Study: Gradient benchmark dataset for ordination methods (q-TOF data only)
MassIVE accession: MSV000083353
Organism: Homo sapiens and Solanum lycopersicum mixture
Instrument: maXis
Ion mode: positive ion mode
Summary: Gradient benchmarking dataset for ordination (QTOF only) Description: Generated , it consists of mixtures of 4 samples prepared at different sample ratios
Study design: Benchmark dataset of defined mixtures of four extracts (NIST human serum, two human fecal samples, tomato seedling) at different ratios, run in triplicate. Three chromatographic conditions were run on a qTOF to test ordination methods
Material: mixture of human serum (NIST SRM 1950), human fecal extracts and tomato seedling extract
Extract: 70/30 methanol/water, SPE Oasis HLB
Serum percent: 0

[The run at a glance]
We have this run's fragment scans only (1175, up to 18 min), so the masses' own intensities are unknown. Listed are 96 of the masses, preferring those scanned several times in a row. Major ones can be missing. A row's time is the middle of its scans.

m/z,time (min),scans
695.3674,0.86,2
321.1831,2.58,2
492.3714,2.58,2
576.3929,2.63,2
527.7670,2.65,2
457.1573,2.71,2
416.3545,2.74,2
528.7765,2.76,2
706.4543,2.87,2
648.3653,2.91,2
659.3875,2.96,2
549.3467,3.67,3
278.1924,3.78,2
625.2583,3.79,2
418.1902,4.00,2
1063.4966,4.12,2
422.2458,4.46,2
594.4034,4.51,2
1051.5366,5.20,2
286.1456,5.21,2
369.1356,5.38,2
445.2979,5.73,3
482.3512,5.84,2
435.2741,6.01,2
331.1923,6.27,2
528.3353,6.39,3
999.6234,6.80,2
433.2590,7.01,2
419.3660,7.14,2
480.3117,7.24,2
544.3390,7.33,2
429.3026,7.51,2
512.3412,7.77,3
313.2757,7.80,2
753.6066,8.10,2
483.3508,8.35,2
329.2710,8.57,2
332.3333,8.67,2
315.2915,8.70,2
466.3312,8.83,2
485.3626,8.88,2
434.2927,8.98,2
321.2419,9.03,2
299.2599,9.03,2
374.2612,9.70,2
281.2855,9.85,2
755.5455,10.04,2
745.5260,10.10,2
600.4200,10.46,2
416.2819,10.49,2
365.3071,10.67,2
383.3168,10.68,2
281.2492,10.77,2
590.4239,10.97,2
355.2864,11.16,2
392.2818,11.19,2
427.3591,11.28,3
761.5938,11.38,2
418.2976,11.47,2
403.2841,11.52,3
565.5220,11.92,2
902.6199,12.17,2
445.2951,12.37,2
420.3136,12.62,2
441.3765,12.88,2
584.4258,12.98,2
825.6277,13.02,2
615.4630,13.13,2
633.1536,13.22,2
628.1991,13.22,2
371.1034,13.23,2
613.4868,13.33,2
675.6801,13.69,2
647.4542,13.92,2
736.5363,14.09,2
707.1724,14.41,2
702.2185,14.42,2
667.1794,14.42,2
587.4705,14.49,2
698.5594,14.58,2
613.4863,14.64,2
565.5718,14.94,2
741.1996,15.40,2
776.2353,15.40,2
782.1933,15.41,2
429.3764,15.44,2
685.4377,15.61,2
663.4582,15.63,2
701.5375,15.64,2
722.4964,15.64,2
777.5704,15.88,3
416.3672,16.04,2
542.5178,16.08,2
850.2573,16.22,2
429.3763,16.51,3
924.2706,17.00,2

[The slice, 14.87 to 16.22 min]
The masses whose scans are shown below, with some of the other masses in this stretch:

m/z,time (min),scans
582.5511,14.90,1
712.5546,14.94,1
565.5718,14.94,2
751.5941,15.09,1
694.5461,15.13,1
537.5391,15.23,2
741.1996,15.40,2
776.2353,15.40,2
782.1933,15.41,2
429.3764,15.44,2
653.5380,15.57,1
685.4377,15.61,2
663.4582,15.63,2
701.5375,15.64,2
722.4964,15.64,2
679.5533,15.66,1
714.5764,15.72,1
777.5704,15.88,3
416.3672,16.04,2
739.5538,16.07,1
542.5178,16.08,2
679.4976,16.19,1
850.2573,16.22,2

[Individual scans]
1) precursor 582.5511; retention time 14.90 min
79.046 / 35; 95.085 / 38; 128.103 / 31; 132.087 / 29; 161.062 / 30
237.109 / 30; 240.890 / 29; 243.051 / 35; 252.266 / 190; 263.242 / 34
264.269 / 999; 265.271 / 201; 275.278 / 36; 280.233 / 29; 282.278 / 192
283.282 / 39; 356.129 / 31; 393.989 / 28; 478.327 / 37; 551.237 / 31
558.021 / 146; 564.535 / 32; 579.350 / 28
Probably Cer 36:1;O3, C36H71NO4, as [M+H]+. A better scan would help confirm this. Confidence 0.70.
Annotated peaks:
- 282.278 C18H36NO+
- 264.269 C18H34N+

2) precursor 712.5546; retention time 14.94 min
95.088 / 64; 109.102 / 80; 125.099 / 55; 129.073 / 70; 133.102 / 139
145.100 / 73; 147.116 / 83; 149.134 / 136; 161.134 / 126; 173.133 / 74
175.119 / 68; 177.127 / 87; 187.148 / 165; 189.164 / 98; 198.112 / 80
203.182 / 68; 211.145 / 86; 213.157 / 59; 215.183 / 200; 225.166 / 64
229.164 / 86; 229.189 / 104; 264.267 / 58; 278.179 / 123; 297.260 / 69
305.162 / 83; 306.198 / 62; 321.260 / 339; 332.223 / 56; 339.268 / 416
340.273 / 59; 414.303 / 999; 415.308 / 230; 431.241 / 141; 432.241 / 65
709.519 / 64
Tentative composition C44H74NO6+. Confidence 0.87.
Annotated peaks:
- 431.241 C25H35O6+
- 414.303 C26H40NO3+
- 339.268 C24H35O+
- 332.223 C20H30NO3+
- 321.260 C24H33+
- 297.260 C22H33+
- 198.112 C10H16NO3+
- 189.164 C14H21+
- 187.148 C14H19+
- 177.127 C12H17O+
- 173.133 C13H17+
- 147.116 C11H15+
- 145.100 C11H13+
- 133.102 C10H13+
- 109.102 C8H13+
Chance of each structure for C44H73NO6 [M+H]+:
- 0.23 CCCCCC=CCC=CCCCCCCCC(=O)OC1CCC2(C)C(CCC3C2CC(O)C2(C)C(C(C)CCC(=O)NCC(=O)O)CCC32)C1
- 0.77 something else

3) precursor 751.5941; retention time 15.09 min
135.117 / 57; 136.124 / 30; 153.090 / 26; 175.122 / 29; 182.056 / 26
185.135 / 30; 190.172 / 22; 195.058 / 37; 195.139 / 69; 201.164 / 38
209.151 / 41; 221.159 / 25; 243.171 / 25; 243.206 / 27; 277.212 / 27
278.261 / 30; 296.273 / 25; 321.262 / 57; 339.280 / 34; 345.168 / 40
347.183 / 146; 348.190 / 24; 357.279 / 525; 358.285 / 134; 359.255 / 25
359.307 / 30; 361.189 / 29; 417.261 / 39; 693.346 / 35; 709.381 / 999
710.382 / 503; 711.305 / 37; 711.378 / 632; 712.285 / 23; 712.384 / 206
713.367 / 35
Tentative composition C48H79O6+. A better scan would help confirm this. Much of the strong signal is not assigned to this ion.

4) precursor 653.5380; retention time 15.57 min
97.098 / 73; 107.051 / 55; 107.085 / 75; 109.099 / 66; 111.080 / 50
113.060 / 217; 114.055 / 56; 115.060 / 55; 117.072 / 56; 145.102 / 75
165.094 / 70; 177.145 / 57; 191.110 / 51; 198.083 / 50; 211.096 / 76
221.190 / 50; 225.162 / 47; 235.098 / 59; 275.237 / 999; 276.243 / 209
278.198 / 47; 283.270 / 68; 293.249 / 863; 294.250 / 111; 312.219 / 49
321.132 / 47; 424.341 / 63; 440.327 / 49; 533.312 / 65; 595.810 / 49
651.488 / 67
Low-mass fragments fit 114.055 C5H8NO2+, 113.060 C6H9O2+, 107.085 C8H11+.

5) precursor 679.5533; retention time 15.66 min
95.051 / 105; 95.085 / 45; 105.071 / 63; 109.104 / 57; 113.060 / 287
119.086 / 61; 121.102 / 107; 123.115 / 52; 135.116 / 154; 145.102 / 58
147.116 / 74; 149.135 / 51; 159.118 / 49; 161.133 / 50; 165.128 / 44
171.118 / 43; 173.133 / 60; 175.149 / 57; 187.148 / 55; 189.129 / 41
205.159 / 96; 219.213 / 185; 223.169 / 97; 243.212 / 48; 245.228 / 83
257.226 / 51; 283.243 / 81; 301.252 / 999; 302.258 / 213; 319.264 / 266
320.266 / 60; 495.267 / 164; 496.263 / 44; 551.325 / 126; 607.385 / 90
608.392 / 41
Low-mass fragments fit 173.133 C13H17+, 145.102 C11H13+, 135.116 C10H15+, 121.102 C9H13+, 119.086 C9H11+, 113.060 C6H9O2+.

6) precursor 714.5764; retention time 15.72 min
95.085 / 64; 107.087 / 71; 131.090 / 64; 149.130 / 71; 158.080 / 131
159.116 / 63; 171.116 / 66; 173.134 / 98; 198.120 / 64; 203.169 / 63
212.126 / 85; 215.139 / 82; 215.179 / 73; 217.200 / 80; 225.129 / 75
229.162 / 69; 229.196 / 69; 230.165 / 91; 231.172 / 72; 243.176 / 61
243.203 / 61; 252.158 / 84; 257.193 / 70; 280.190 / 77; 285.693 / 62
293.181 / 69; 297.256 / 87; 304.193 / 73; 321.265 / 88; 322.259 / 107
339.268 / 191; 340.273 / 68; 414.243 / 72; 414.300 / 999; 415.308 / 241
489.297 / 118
Low-mass fragments fit 171.116 C13H15+, 159.116 C12H15+.

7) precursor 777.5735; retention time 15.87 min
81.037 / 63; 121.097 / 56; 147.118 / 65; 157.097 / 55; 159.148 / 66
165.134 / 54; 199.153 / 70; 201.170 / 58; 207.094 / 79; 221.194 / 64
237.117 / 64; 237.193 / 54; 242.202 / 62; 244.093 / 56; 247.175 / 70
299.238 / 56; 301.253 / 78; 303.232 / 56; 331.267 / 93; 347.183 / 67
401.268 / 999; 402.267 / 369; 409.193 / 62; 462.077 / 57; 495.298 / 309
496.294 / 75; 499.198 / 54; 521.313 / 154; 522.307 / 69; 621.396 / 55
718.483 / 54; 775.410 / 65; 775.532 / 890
Low-mass fragments fit 157.097 C7H13N2O2+, 147.118 C11H15+, 121.097 C4H13N2O2+.

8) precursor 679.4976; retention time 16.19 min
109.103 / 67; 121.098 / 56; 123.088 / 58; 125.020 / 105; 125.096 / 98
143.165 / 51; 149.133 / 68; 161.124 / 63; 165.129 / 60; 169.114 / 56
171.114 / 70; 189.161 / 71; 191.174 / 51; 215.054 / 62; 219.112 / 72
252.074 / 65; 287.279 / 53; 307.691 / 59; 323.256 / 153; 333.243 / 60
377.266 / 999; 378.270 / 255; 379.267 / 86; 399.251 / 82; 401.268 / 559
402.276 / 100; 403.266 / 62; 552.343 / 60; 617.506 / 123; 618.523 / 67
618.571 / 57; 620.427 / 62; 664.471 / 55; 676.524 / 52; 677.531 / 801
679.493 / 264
Tentative composition C41H68NaO6+.
Annotated peaks:
- 679.493 precursor
- 399.251 C23H36NaO4+
- 377.266 C21H38NaO4+
- 333.243 C21H33O3+
- 323.256 C18H36NaO3+
- 215.054 C7H12NaO6+
- 149.133 C11H17+
- 125.096 C8H13O+

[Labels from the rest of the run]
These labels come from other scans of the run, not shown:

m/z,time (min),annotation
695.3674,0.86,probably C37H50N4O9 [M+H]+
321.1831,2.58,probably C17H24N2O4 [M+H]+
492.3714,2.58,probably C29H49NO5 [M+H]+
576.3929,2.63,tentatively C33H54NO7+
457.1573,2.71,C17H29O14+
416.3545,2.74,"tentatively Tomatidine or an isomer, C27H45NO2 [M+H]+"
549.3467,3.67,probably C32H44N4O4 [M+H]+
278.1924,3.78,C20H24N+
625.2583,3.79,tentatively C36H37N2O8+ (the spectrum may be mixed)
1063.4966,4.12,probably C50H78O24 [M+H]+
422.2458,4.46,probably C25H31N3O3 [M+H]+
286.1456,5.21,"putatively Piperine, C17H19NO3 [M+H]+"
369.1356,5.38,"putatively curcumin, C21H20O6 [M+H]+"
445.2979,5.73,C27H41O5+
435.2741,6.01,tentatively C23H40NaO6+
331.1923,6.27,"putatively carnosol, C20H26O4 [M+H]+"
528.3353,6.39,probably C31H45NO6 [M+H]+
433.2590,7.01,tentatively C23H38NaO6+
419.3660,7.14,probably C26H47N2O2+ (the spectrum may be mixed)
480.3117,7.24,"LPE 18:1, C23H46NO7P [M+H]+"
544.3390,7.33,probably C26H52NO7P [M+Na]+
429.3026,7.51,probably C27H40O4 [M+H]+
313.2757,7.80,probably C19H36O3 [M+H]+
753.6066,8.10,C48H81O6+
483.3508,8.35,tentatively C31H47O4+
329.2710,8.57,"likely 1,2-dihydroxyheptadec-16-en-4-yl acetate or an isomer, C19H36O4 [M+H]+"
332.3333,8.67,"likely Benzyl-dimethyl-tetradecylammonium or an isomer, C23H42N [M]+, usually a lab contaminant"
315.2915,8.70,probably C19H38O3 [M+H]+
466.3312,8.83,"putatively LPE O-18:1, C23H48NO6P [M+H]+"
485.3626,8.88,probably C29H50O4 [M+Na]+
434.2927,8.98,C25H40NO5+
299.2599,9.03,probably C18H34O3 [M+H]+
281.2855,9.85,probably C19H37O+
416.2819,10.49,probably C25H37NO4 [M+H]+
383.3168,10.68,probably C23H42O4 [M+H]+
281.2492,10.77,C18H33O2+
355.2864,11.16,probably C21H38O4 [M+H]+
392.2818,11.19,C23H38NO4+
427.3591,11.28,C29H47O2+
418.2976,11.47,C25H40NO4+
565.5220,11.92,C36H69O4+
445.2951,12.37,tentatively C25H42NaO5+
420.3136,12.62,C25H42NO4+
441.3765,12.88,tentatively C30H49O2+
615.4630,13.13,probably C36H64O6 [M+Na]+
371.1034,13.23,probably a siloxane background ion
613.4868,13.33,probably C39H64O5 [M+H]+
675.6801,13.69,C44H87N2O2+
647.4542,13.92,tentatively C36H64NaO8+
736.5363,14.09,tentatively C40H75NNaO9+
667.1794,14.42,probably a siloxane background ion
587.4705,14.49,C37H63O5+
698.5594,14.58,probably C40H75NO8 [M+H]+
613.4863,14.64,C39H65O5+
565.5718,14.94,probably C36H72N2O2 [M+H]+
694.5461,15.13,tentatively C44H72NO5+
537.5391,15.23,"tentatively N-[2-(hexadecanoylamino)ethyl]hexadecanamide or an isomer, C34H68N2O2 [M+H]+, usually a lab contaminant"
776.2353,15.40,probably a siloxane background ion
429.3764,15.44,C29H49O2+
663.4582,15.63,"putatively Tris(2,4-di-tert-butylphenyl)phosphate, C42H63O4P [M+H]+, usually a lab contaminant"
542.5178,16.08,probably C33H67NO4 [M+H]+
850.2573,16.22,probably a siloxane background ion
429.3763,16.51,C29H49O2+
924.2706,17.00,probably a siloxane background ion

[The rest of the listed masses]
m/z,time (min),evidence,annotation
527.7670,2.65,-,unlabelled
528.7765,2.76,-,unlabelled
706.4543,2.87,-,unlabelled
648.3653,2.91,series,"probably an ethoxylated polymer, in a series 44.026 Da apart in neutral mass"
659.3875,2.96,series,"probably an ethoxylated polymer, in a series 44.026 Da apart in neutral mass"
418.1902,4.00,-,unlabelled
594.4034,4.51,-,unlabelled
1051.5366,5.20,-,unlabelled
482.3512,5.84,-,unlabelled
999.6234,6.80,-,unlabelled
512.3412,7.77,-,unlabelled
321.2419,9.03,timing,probably [M+Na]+ of the molecule that gives 299.2599 (C18H34O3)
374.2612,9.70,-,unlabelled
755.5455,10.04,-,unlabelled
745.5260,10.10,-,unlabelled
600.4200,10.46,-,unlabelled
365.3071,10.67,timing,probably [M+H-H2O]+ of the molecule that gives 383.3168 (C23H42O4)
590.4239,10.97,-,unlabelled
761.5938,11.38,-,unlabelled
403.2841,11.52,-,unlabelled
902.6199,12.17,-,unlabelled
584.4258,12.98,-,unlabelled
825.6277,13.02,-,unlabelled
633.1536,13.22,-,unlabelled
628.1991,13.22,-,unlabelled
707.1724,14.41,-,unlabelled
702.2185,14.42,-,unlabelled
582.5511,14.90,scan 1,"likely Cer 36:1;O3, C36H71NO4 [M+H]+"
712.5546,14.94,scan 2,tentatively C44H74NO6+
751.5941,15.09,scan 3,tentatively C48H79O6+ (the spectrum may be mixed)
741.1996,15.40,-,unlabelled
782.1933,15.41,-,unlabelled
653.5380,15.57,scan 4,unlabelled
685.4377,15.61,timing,"probably [M+Na]+ of the molecule that gives 663.4582 (putatively Tris(2,4-di-tert-butylphenyl)phosphate), usually a lab contaminant"
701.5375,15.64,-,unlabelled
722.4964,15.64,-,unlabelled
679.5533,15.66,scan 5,unlabelled
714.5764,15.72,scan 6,unlabelled
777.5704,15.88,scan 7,unlabelled
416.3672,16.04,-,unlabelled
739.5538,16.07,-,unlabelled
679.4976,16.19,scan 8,tentatively C41H68NaO6+

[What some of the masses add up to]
- At 9.03 min, 2 masses probably come from one molecule, C18H34O3: 299.2599 [M+H]+ and 321.2419 [M+Na]+.
- At 10.68 min, 2 masses probably come from one molecule, C23H42O4: 383.3168 [M+H]+ and 365.3071 [M+H-H2O]+.
- At 15.63 min, 2 masses probably come from one molecule, putatively Tris(2,4-di-tert-butylphenyl)phosphate (C42H63O4P), usually a lab contaminant: 663.4582 [M+H]+ and 685.4377 [M+Na]+.